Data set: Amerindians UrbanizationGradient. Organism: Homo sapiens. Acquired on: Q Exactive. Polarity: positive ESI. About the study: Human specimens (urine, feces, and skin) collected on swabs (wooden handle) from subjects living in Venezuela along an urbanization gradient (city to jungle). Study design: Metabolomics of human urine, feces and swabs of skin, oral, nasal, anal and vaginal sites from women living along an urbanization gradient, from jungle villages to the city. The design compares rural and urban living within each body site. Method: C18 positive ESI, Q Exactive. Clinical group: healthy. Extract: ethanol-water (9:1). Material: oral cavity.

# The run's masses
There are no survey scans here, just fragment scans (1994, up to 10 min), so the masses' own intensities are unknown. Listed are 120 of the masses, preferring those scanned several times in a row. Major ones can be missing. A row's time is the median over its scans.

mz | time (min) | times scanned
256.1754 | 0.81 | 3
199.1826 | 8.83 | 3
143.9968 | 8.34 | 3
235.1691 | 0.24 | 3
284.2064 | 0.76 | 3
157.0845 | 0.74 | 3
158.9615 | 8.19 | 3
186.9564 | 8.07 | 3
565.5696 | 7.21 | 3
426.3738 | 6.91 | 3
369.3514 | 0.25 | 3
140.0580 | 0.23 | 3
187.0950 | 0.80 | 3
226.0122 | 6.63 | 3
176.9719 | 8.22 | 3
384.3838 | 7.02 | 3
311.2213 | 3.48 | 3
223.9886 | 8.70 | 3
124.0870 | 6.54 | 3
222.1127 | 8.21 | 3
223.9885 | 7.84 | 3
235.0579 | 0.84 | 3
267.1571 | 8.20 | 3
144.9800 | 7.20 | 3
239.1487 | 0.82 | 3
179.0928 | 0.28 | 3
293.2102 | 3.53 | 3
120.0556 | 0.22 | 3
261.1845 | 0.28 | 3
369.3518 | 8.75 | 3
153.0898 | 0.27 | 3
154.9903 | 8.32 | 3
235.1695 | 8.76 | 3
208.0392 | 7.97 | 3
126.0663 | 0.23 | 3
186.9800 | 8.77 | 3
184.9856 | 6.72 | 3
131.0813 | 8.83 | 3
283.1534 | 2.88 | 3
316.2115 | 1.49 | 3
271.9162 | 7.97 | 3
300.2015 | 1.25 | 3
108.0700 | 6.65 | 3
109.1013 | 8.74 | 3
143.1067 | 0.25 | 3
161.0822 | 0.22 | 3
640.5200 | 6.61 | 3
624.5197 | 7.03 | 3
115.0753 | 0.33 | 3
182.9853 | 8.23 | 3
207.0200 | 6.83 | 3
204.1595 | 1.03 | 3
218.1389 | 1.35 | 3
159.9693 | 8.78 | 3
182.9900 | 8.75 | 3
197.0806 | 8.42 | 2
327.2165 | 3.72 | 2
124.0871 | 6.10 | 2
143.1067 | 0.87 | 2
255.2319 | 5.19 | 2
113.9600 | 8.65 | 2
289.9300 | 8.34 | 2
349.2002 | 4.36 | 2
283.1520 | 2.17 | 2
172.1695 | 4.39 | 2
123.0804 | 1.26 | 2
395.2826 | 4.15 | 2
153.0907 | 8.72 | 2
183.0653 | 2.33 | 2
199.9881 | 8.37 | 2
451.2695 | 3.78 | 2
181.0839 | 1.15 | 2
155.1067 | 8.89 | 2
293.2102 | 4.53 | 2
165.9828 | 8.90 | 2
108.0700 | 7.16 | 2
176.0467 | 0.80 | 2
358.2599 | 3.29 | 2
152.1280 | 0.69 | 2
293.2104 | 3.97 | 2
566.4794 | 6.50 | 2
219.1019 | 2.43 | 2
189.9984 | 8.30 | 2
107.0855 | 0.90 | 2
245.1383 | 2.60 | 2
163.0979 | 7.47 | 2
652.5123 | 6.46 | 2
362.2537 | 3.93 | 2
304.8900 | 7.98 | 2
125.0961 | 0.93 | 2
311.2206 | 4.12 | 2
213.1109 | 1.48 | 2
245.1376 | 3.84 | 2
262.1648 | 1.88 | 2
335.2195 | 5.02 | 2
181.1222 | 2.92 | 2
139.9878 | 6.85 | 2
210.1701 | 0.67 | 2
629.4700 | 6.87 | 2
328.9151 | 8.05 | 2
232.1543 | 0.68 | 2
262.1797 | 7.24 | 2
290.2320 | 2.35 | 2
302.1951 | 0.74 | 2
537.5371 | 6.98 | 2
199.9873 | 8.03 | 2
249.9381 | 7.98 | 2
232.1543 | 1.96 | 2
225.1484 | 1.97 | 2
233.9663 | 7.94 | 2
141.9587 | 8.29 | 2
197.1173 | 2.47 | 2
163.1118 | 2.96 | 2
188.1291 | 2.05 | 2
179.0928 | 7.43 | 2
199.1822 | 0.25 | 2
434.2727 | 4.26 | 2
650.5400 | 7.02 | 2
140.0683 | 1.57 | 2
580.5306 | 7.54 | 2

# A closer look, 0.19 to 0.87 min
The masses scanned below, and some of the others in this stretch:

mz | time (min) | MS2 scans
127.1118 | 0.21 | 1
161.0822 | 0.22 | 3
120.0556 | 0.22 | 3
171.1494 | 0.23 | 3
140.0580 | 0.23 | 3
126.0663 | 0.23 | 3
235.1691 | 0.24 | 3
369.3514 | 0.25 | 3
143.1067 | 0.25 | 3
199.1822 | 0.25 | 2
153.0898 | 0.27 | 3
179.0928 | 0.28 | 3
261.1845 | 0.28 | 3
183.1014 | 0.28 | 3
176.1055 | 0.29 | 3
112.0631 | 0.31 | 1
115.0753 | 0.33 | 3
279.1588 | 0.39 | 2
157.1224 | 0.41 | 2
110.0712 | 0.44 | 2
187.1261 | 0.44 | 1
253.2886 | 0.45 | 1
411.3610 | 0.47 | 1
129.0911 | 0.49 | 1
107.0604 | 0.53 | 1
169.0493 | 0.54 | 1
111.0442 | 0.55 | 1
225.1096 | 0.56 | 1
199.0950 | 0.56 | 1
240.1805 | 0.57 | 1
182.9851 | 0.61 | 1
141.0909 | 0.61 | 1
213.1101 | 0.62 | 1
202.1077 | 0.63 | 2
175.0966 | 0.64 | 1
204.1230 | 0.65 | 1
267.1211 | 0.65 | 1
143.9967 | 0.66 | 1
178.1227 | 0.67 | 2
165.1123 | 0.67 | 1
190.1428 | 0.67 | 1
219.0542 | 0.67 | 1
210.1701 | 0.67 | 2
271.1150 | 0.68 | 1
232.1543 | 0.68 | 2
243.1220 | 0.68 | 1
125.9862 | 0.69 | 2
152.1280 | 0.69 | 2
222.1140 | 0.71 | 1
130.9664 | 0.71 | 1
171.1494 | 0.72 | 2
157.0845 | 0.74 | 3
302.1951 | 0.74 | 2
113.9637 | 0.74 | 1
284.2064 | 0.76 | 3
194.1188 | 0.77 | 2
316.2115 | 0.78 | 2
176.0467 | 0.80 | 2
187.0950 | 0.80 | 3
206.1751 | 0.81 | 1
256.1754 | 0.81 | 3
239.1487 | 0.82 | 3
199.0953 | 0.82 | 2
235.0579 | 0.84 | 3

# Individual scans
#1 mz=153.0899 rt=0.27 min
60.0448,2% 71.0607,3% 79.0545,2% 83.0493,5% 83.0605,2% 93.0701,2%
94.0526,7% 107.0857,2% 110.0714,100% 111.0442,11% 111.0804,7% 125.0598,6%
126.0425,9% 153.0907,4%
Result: Ion C9H13O2+, likely [M+H]+ of C9H12O2; structure open.

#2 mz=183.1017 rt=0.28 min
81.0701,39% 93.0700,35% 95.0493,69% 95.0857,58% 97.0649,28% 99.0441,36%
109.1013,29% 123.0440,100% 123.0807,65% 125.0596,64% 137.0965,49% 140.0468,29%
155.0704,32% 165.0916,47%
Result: Composition C10H15O3+; not identified further. A better scan would help confirm this. (p = 0.96).
Assigned peaks:
  165.0916 = C10H13O2+ (H2O lost)
  155.0704 = C8H11O3+ (C2H4 lost)
  140.0468 = C7H8O3+•
  137.0965 = C9H13O+ (CH2O2 lost)
  125.0596 = C7H9O2+ (C3H6O lost)
  123.0807 = C8H11O+ (C2H4O2 lost)
  123.0440 = C7H7O2+ (C3H8O lost)
  109.1013 = C8H13+ (C2H2O3 lost)
  99.0441 = C5H7O2+ (C5H8O lost)
  97.0649 = C6H9O+ (C4H6O2 lost)
  95.0857 = C7H11+ (C3H4O3 lost)
  95.0493 = C6H7O+ (C4H8O2 lost)
  93.0700 = C7H9+ (C3H6O3 lost)
  81.0701 = C6H9+

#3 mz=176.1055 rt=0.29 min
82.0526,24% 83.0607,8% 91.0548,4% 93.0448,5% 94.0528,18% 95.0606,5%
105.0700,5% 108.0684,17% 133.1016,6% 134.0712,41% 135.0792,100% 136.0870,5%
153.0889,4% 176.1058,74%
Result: Best ion formula, uncertain: C9H15NNaO+. This ion alone may not settle the call.

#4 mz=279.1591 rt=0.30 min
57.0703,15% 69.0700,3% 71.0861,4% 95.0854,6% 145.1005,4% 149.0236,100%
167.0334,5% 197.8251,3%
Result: Tentatively MEHP, CCCCC(CC)COC(=O)c1ccccc1C(=O)O or a related isomer (C16H22O4, [M+H]+). (p = 0.65). Class: Benzene and substituted derivatives.
Possible structures for C16H22O4 [M+H]+ (probability):
  0.33 MEHP, CCCCC(CC)COC(=O)c1ccccc1C(=O)O
  0.04 Octyl hydrogen phthalate, CCCCCCCCOC(=O)c1ccccc1C(=O)O
  0.63 none of these
Assigned peaks:
  167.0334 = C8H7O4+
  149.0236 = C8H5O3+
  95.0854 = C7H11+
  57.0703 = C4H9+

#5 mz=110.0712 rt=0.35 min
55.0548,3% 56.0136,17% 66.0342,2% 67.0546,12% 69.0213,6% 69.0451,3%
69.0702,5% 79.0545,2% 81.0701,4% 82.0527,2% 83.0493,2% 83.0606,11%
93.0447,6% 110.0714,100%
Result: Ion C5H8N3+, likely [M+H]+ of C5H7N3; structure open.

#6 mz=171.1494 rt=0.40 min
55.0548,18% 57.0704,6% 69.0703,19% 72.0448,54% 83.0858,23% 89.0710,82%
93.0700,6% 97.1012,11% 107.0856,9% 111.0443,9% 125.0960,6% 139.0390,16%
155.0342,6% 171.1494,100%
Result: Tentatively 3-Cyclohexyl-1,1-dimethylurea, CN(C)C(=O)NC1CCCCC1 (C9H18N2O, [M+H]+). (p = 0.59).
Possible structures for C9H18N2O [M+H]+ (probability):
  0.59 3-Cyclohexyl-1,1-dimethylurea, CN(C)C(=O)NC1CCCCC1
  0.41 none of these
Assigned peaks:
  171.1494 = C9H19N2O+ precursor
  125.0960 = C8H13O+ (CH6N2 lost)
  107.0856 = C8H11+
  97.1012 = C7H13+ (C2H6N2O lost)
  93.0700 = C7H9+
  89.0710 = C3H9N2O+ (C6H10 lost)
  83.0858 = C6H11+ (C3H8N2O lost)
  72.0448 = C3H6NO+ (C6H13N lost)
  69.0703 = C5H9+
  57.0704 = C4H9+
  55.0548 = C4H7+

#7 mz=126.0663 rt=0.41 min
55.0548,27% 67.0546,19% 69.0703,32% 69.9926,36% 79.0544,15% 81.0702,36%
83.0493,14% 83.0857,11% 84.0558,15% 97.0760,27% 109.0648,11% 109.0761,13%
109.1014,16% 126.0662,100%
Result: Composition C5H8N3O+; not identified further. A better scan would help confirm this.

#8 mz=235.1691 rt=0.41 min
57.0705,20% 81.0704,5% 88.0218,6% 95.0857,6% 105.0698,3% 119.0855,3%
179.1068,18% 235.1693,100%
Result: Tentatively 3,5-Ditert-butyl-4-hydroxybenzaldehyde, CC(C)(C)c1cc(C=O)cc(C(C)(C)C)c1O (C15H22O2, [M+H]+). (p = 0.50).
Possible structures for C15H22O2 [M+H]+ (probability):
  0.50 3,5-Ditert-butyl-4-hydroxybenzaldehyde, CC(C)(C)c1cc(C=O)cc(C(C)(C)C)c1O
  0.09 3,5-Di-tert-butylsalicylaldehyde, CC(C)(C)c1cc(C=O)c(O)c(C(C)(C)C)c1
  0.41 none of these
Assigned peaks:
  235.1693 = C15H23O2+ precursor
  179.1068 = C11H15O2+ (C4H8 lost)
  119.0855 = C9H11+
  105.0698 = C8H9+
  95.0857 = C7H11+
  81.0704 = C6H9+
  57.0705 = C4H9+

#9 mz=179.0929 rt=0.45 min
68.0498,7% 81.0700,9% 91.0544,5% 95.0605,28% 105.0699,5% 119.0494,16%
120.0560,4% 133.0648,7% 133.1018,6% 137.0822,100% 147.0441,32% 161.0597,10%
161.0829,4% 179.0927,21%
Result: Ion C8H11N4O+, likely [M+H]+ of C8H10N4O; structure open. A better scan would help confirm this. (p = 0.76).
Assigned peaks:
  179.0927 = C8H11N4O+ precursor
  137.0822 = C6H9N4+ (C2H2O lost)
  120.0560 = C6H6N3+ (C2H5NO lost)
  95.0605 = C5H7N2+ (C3H4N2O lost)
  81.0700 = C6H9+ (C2H2N4O lost)
  68.0498 = C4H6N+

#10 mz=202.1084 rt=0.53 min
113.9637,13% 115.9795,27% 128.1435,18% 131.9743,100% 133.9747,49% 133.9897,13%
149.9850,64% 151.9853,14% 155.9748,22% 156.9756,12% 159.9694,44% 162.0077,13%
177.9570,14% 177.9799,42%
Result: Best ion formula, uncertain: C9H16NO4+. A better scan would help confirm this. Some main peaks are unassigned, so the spectrum may be mixed.

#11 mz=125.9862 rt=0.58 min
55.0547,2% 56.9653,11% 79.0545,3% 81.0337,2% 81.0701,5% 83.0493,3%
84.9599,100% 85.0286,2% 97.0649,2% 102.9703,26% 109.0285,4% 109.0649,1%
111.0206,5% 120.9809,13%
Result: Likely calcium adduct ion: CaC3H4NO2+. (p = 0.65)

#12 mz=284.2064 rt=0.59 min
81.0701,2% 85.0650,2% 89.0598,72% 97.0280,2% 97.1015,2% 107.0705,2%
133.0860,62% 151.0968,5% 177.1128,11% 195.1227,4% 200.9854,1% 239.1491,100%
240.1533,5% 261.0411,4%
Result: Tentatively 3,6,9,12,15-Pentaoxaheptadecan-1-ol, CCOCCOCCOCCOCCOCCO (C12H26O6, [M+NH4]+). (p = 0.54). Class: Organooxygen compounds.
Possible structures for C12H26O6 [M+NH4]+ (probability):
  0.54 3,6,9,12,15-Pentaoxaheptadecan-1-ol, CCOCCOCCOCCOCCOCCO
  0.46 none of these
Assigned peaks:
  239.1491 = C10H23O6+ (C2H7N lost)
  195.1227 = C8H19O5+ (C4H11NO lost)
  151.0968 = C6H15O4+
  89.0598 = C4H9O2+

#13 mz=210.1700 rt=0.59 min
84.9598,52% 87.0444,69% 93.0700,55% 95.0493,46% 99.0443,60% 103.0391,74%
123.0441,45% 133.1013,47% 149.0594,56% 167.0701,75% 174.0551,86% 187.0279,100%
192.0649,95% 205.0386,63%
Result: Best ion formula, uncertain: C9H24NO4+. This ion alone may not settle the call.

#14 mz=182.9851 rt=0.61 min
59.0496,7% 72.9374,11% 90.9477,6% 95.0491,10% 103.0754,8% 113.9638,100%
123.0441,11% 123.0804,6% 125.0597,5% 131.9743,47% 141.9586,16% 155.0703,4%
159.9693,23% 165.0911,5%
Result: Likely iron adduct ion: FeC5H7N2O2+. A better scan would help confirm this. (p = 0.92)

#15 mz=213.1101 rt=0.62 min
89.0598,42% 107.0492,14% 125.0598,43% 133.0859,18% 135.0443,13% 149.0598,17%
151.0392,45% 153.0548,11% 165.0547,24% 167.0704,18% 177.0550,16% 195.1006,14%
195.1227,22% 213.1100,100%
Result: Best ion formula, uncertain: C9H18NaO4+. This spectrum alone may not be enough to confirm it.

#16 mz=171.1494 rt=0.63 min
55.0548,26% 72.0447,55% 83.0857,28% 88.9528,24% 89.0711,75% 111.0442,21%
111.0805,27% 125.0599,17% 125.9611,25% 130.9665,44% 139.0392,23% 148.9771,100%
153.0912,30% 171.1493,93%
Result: Best ion formula, uncertain: C9H19N2O+. (p = 0.60).
Assigned peaks:
  171.1493 = C9H19N2O+ precursor
  111.0805 = C7H11O+ (C2H8N2 lost)
  89.0711 = C3H9N2O+ (C6H10 lost)
  83.0857 = C6H11+ (C3H8N2O lost)
  72.0447 = C3H6NO+ (C6H13N lost)
  55.0548 = C4H7+

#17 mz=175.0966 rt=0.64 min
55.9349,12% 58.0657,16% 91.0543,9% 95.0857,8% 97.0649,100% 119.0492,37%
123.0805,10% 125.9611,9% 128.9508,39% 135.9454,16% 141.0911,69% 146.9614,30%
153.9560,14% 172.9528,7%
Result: Ion C8H15O4+, likely [M+H]+ of C8H14O4; structure open.

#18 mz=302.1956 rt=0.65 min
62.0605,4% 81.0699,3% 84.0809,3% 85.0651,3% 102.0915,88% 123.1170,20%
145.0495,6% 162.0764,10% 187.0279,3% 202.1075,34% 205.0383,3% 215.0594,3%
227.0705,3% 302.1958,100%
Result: Tentatively CC1(C)CC(OC(=O)CCC(=O)O)CC(C)(C)N1CCO or a related isomer (C15H27NO5, [M+H]+). (p = 0.50).
Assigned peaks:
  302.1958 = C15H28NO5+ precursor
  202.1075 = C9H16NO4+
  162.0764 = C6H12NO4+
  145.0495 = C6H9O4+
  123.1170 = C9H15+
  102.0915 = C5H12NO+
  62.0605 = C2H8NO+

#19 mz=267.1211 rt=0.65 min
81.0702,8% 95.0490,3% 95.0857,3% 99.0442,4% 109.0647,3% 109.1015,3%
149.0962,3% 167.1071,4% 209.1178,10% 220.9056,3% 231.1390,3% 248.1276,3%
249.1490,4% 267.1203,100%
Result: Best ion formula, uncertain: C12H20NaO5+. A better scan would help confirm this. (p = 0.77).
Assigned peaks:
  267.1203 = C12H20NaO5+ precursor
  209.1178 = C12H17O3+
  167.1071 = C10H15O2+
  149.0962 = C10H13O+
  109.1015 = C8H13+
  109.0647 = C7H9O+
  99.0442 = C5H7O2+
  95.0857 = C7H11+
  95.0490 = C6H7O+
  81.0702 = C6H9+

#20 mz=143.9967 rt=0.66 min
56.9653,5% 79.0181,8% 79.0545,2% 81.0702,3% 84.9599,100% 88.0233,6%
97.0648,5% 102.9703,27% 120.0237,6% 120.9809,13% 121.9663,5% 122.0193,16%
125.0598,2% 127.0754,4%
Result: Likely inorganic or metal-containing ion. (p = 0.80)

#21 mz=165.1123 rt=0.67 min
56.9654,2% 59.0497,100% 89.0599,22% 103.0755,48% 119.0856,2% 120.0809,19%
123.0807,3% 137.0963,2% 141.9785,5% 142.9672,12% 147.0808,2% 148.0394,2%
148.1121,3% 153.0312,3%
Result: Candidate ion formulas, none certain: C7H17O4+ 0.66. The first would be C7H16O4 as [M+H]+. If C7H17O4+: fragments: 103.0755 C5H11O2+, 89.0599 C4H9O2+, 59.0497 C3H7O+.

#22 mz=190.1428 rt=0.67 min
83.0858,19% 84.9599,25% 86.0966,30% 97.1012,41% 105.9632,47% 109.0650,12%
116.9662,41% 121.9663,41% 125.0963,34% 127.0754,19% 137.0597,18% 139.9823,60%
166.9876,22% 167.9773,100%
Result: Composition C9H20NO3+; not identified further. A better scan would help confirm this. Some main peaks are unassigned, so the spectrum may be mixed.

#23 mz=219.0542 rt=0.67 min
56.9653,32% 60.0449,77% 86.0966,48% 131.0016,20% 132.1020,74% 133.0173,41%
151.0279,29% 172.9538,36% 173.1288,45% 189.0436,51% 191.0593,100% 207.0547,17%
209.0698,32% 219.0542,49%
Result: Likely calcium adduct ion: CaC7H15O5+. (p = 0.52)

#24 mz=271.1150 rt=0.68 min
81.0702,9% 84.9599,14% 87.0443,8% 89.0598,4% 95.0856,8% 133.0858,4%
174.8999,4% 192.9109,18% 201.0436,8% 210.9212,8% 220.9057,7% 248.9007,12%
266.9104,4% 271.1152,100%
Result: Composition C11H20NaO6+; not identified further. A better scan would help confirm this.

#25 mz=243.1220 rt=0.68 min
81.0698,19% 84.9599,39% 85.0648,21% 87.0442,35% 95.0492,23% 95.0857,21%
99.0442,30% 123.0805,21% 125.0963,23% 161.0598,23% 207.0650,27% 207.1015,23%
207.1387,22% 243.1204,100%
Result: Precursor loses 2 H2O to 207.1015, C6H10O5 to 81.0698. By mass alone: 125.0963 C8H13O+, 99.0442 C5H7O2+, 95.0857 C7H11+, 87.0442 C4H7O2+, 81.0698 C6H9+.

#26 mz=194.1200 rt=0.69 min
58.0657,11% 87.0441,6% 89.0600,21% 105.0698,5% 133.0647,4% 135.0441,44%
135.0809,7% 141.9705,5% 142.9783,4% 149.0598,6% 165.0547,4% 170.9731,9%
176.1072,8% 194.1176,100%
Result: Ion C11H16NO2+, likely [M+H]+ of C11H15NO2; structure open. (p = 0.83).
Possible structures for C11H15NO2 [M+H]+ (probability):
  0.11 4-[2-(methylamino)propyl]benzoic acid, CNC(C)Cc1ccc(C(=O)O)cc1
  0.89 none of these
Assigned peaks:
  194.1176 = C11H16NO2+ precursor
  176.1072 = C11H14NO+ (H2O lost)
  149.0598 = C9H9O2+ (C2H7N lost)
  135.0809 = C9H11O+ (C2H5NO lost)
  135.0441 = C8H7O2+ (C3H9N lost)
  133.0647 = C9H9O+ (C2H7NO lost)
  105.0698 = C8H9+ (C3H7NO2 lost)
  87.0441 = C4H7O2+
  58.0657 = C3H8N+

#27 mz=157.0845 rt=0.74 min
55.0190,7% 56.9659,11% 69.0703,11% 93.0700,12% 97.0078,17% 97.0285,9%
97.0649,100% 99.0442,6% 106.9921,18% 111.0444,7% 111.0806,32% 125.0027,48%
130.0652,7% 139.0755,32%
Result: By mass alone: 111.0806 C7H11O+, 111.0444 C6H7O2+, 99.0442 C5H7O2+, 97.0649 C6H9O+, 97.0285 C5H5O2+, 93.0700 C7H9+, 69.0703 C5H9+.

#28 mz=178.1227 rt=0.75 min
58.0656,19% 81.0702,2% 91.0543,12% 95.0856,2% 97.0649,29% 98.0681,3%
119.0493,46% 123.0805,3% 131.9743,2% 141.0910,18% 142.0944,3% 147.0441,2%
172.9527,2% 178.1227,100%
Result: Tentatively trimethyl(phenacyl)azanium, C[N+](C)(C)CC(=O)c1ccccc1 or a related isomer (C11H16NO, [M]+). (p = 0.51).
Possible structures for C11H16NO [M]+ (probability):
  0.40 trimethyl(phenacyl)azanium, C[N+](C)(C)CC(=O)c1ccccc1
  0.60 none of these
Assigned peaks:
  178.1227 = C11H16NO+ precursor
  123.0805 = C8H11O+ (C3H5N lost)
  119.0493 = C8H7O+ (C3H9N lost)
  97.0649 = C6H9O+ (C5H7N lost)
  95.0856 = C7H11+ (C4H5NO lost)
  91.0543 = C7H7+ (C4H9NO lost)
  81.0702 = C6H9+ (C5H7NO lost)
  58.0656 = C3H8N+

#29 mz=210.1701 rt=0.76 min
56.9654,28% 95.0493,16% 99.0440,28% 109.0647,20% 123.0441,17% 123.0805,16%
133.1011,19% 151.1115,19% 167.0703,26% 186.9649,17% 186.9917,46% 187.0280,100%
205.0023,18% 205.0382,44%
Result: Best ion formula, uncertain: C9H24NO4+. This ion alone may not settle the call. Some main peaks are unassigned, so the spectrum may be mixed.

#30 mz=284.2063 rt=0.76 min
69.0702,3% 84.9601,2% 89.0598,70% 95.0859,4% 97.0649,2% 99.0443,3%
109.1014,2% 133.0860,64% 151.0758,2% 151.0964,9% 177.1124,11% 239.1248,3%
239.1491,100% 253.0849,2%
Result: Tentatively 3,6,9,12,15-Pentaoxaheptadecan-1-ol, CCOCCOCCOCCOCCOCCO (C12H26O6, [M+NH4]+). (p = 0.53). Class: Organooxygen compounds.
Possible structures for C12H26O6 [M+NH4]+ (probability):
  0.53 3,6,9,12,15-Pentaoxaheptadecan-1-ol, CCOCCOCCOCCOCCOCCO
  0.47 none of these
Assigned peaks:
  239.1491 = C10H23O6+ (C2H7N lost)
  151.0964 = C6H15O4+
  95.0859 = C7H11+
  89.0598 = C4H9O2+

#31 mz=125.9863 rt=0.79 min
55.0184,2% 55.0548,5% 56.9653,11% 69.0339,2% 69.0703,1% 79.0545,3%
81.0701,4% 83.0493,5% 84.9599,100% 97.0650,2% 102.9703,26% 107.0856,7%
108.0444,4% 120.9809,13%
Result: Likely calcium adduct ion: CaC3H4NO2+. (p = 0.65)

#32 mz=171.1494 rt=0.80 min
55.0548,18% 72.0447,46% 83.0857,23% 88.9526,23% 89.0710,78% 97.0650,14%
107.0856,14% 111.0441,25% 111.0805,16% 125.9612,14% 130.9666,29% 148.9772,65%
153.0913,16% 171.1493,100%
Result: Tentatively 3-Cyclohexyl-1,1-dimethylurea, CN(C)C(=O)NC1CCCCC1 (C9H18N2O, [M+H]+). (p = 0.56).
Possible structures for C9H18N2O [M+H]+ (probability):
  0.56 3-Cyclohexyl-1,1-dimethylurea, CN(C)C(=O)NC1CCCCC1
  0.03 N,N,4,4,6-pentamethyl-5,6-dihydro-1,3-oxazin-2-amine, CC1CC(C)(C)N=C(N(C)C)O1
  0.41 none of these
Assigned peaks:
  171.1493 = C9H19N2O+ precursor
  111.0805 = C7H11O+ (C2H8N2 lost)
  107.0856 = C8H11+
  97.0650 = C6H9O+ (C3H10N2 lost)
  89.0710 = C3H9N2O+ (C6H10 lost)
  83.0857 = C6H11+ (C3H8N2O lost)
  72.0447 = C3H6NO+ (C6H13N lost)
  55.0548 = C4H7+

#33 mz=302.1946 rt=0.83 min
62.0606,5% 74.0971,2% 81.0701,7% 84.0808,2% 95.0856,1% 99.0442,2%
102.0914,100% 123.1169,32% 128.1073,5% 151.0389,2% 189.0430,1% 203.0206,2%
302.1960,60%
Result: Tentatively CC1(C)CC(OC(=O)CCC(=O)O)CC(C)(C)N1CCO (C15H27NO5, [M+H]+). (p = 0.65).
Possible structures for C15H27NO5 [M+H]+ (probability):
  0.65 CC1(C)CC(OC(=O)CCC(=O)O)CC(C)(C)N1CCO
  0.05 CC1(C)CC(O)CC(C)(C)N1CCOC(=O)CCC(=O)O
  0.04 CCON1C(C)(C)CC(OC(=O)CCC(=O)O)CC1(C)C
  0.03 CC(O)N1C(C)(C)CC(OC(=O)CCC(=O)O)CC1(C)C
  0.23 none of these
Assigned peaks:
  302.1960 = C15H28NO5+ precursor
  128.1073 = C7H14NO+
  123.1169 = C9H15+
  102.0914 = C5H12NO+
  81.0701 = C6H9+
  62.0606 = C2H8NO+

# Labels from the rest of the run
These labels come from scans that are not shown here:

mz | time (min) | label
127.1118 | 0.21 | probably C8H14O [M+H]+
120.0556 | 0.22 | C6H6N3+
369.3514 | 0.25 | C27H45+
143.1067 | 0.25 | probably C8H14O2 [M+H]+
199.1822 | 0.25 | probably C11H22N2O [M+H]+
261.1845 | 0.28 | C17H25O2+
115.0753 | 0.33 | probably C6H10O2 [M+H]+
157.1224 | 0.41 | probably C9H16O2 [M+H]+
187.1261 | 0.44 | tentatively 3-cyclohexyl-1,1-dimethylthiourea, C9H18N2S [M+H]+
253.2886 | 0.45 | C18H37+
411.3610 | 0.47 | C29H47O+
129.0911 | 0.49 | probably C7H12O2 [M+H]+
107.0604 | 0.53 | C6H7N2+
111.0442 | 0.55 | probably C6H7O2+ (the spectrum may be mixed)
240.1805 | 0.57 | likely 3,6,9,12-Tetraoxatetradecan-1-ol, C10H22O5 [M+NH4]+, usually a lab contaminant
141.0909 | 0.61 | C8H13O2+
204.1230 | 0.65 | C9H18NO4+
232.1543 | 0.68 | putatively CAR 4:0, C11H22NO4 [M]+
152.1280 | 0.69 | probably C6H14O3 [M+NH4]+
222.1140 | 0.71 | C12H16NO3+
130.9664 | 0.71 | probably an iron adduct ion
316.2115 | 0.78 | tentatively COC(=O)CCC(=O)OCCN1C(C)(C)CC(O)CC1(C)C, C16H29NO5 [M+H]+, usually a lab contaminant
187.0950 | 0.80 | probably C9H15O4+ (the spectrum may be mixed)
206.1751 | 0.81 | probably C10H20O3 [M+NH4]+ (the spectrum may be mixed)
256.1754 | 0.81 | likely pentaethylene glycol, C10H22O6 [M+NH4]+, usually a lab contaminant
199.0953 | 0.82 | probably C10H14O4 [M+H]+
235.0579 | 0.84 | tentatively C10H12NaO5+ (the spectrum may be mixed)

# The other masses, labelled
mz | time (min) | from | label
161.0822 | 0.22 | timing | probably [M+H-H2O]+ of the molecule that gives 179.0928 (C8H10N4O)
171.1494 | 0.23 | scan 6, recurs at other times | tentatively 3-Cyclohexyl-1,1-dimethylurea, C9H18N2O [M+H]+ (perhaps background, or a peak's tail)
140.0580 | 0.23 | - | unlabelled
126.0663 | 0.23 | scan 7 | probably C5H8N3O+
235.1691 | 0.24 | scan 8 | tentatively 3,5-Ditert-butyl-4-hydroxybenzaldehyde, C15H22O2 [M+H]+, usually a lab contaminant
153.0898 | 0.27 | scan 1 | probably C9H12O2 [M+H]+
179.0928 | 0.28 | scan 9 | probably C8H10N4O [M+H]+
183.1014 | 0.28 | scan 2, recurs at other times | probably C10H15O3+ (perhaps background, or a peak's tail)
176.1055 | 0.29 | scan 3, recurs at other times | tentatively C9H15NNaO+ (perhaps background, or a peak's tail)
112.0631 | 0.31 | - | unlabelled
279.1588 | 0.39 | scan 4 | tentatively MEHP or an isomer, C16H22O4 [M+H]+, usually a lab contaminant
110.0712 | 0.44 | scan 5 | probably C5H7N3 [M+H]+
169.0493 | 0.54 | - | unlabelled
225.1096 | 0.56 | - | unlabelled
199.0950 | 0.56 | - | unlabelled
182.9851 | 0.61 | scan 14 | probably an iron adduct ion
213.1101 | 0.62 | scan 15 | tentatively C9H18NaO4+
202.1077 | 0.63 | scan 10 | tentatively C9H16NO4+ (the spectrum may be mixed)
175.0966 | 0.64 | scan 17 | probably C8H14O4 [M+H]+
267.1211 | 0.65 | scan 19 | tentatively C12H20NaO5+
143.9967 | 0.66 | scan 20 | probably an inorganic or metal-containing ion
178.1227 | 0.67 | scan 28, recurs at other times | tentatively trimethyl(phenacyl)azanium or an isomer, C11H16NO [M]+ (perhaps background, or a peak's tail)
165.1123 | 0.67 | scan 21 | unlabelled
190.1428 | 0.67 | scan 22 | probably C9H20NO3+ (the spectrum may be mixed)
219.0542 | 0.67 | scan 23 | probably a calcium adduct ion
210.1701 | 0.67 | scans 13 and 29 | tentatively C9H24NO4+
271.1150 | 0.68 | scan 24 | probably C11H20NaO6+
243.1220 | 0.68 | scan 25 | unlabelled
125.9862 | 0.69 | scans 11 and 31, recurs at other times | probably a calcium adduct ion (perhaps background, or a peak's tail)
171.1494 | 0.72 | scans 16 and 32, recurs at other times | tentatively 3-Cyclohexyl-1,1-dimethylurea, C9H18N2O [M+H]+ (perhaps background, or a peak's tail)
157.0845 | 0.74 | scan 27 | unlabelled
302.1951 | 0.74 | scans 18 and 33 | tentatively CC1(C)CC(OC(=O)CCC(=O)O)CC(C)(C)N1CCO or an isomer, C15H27NO5 [M+H]+, usually a lab contaminant
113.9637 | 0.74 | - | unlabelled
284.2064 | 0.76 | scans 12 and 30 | tentatively 3,6,9,12,15-Pentaoxaheptadecan-1-ol, C12H26O6 [M+NH4]+, usually a lab contaminant
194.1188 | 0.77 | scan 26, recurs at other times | probably C11H15NO2 [M+H]+ (perhaps background, or a peak's tail)
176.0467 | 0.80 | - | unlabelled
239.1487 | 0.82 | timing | probably [M+H]+ of the molecule that gives 256.1754 (likely pentaethylene glycol), usually a lab contaminant

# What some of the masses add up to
- At 0.28 min, 2 masses probably come from one molecule, C8H10N4O: 179.0928 [M+H]+ and 161.0822 [M+H-H2O]+.
- At 0.81 min, 2 masses probably come from one molecule, likely pentaethylene glycol (C10H22O6), usually a lab contaminant: 256.1754 [M+NH4]+ and 239.1487 [M+H]+.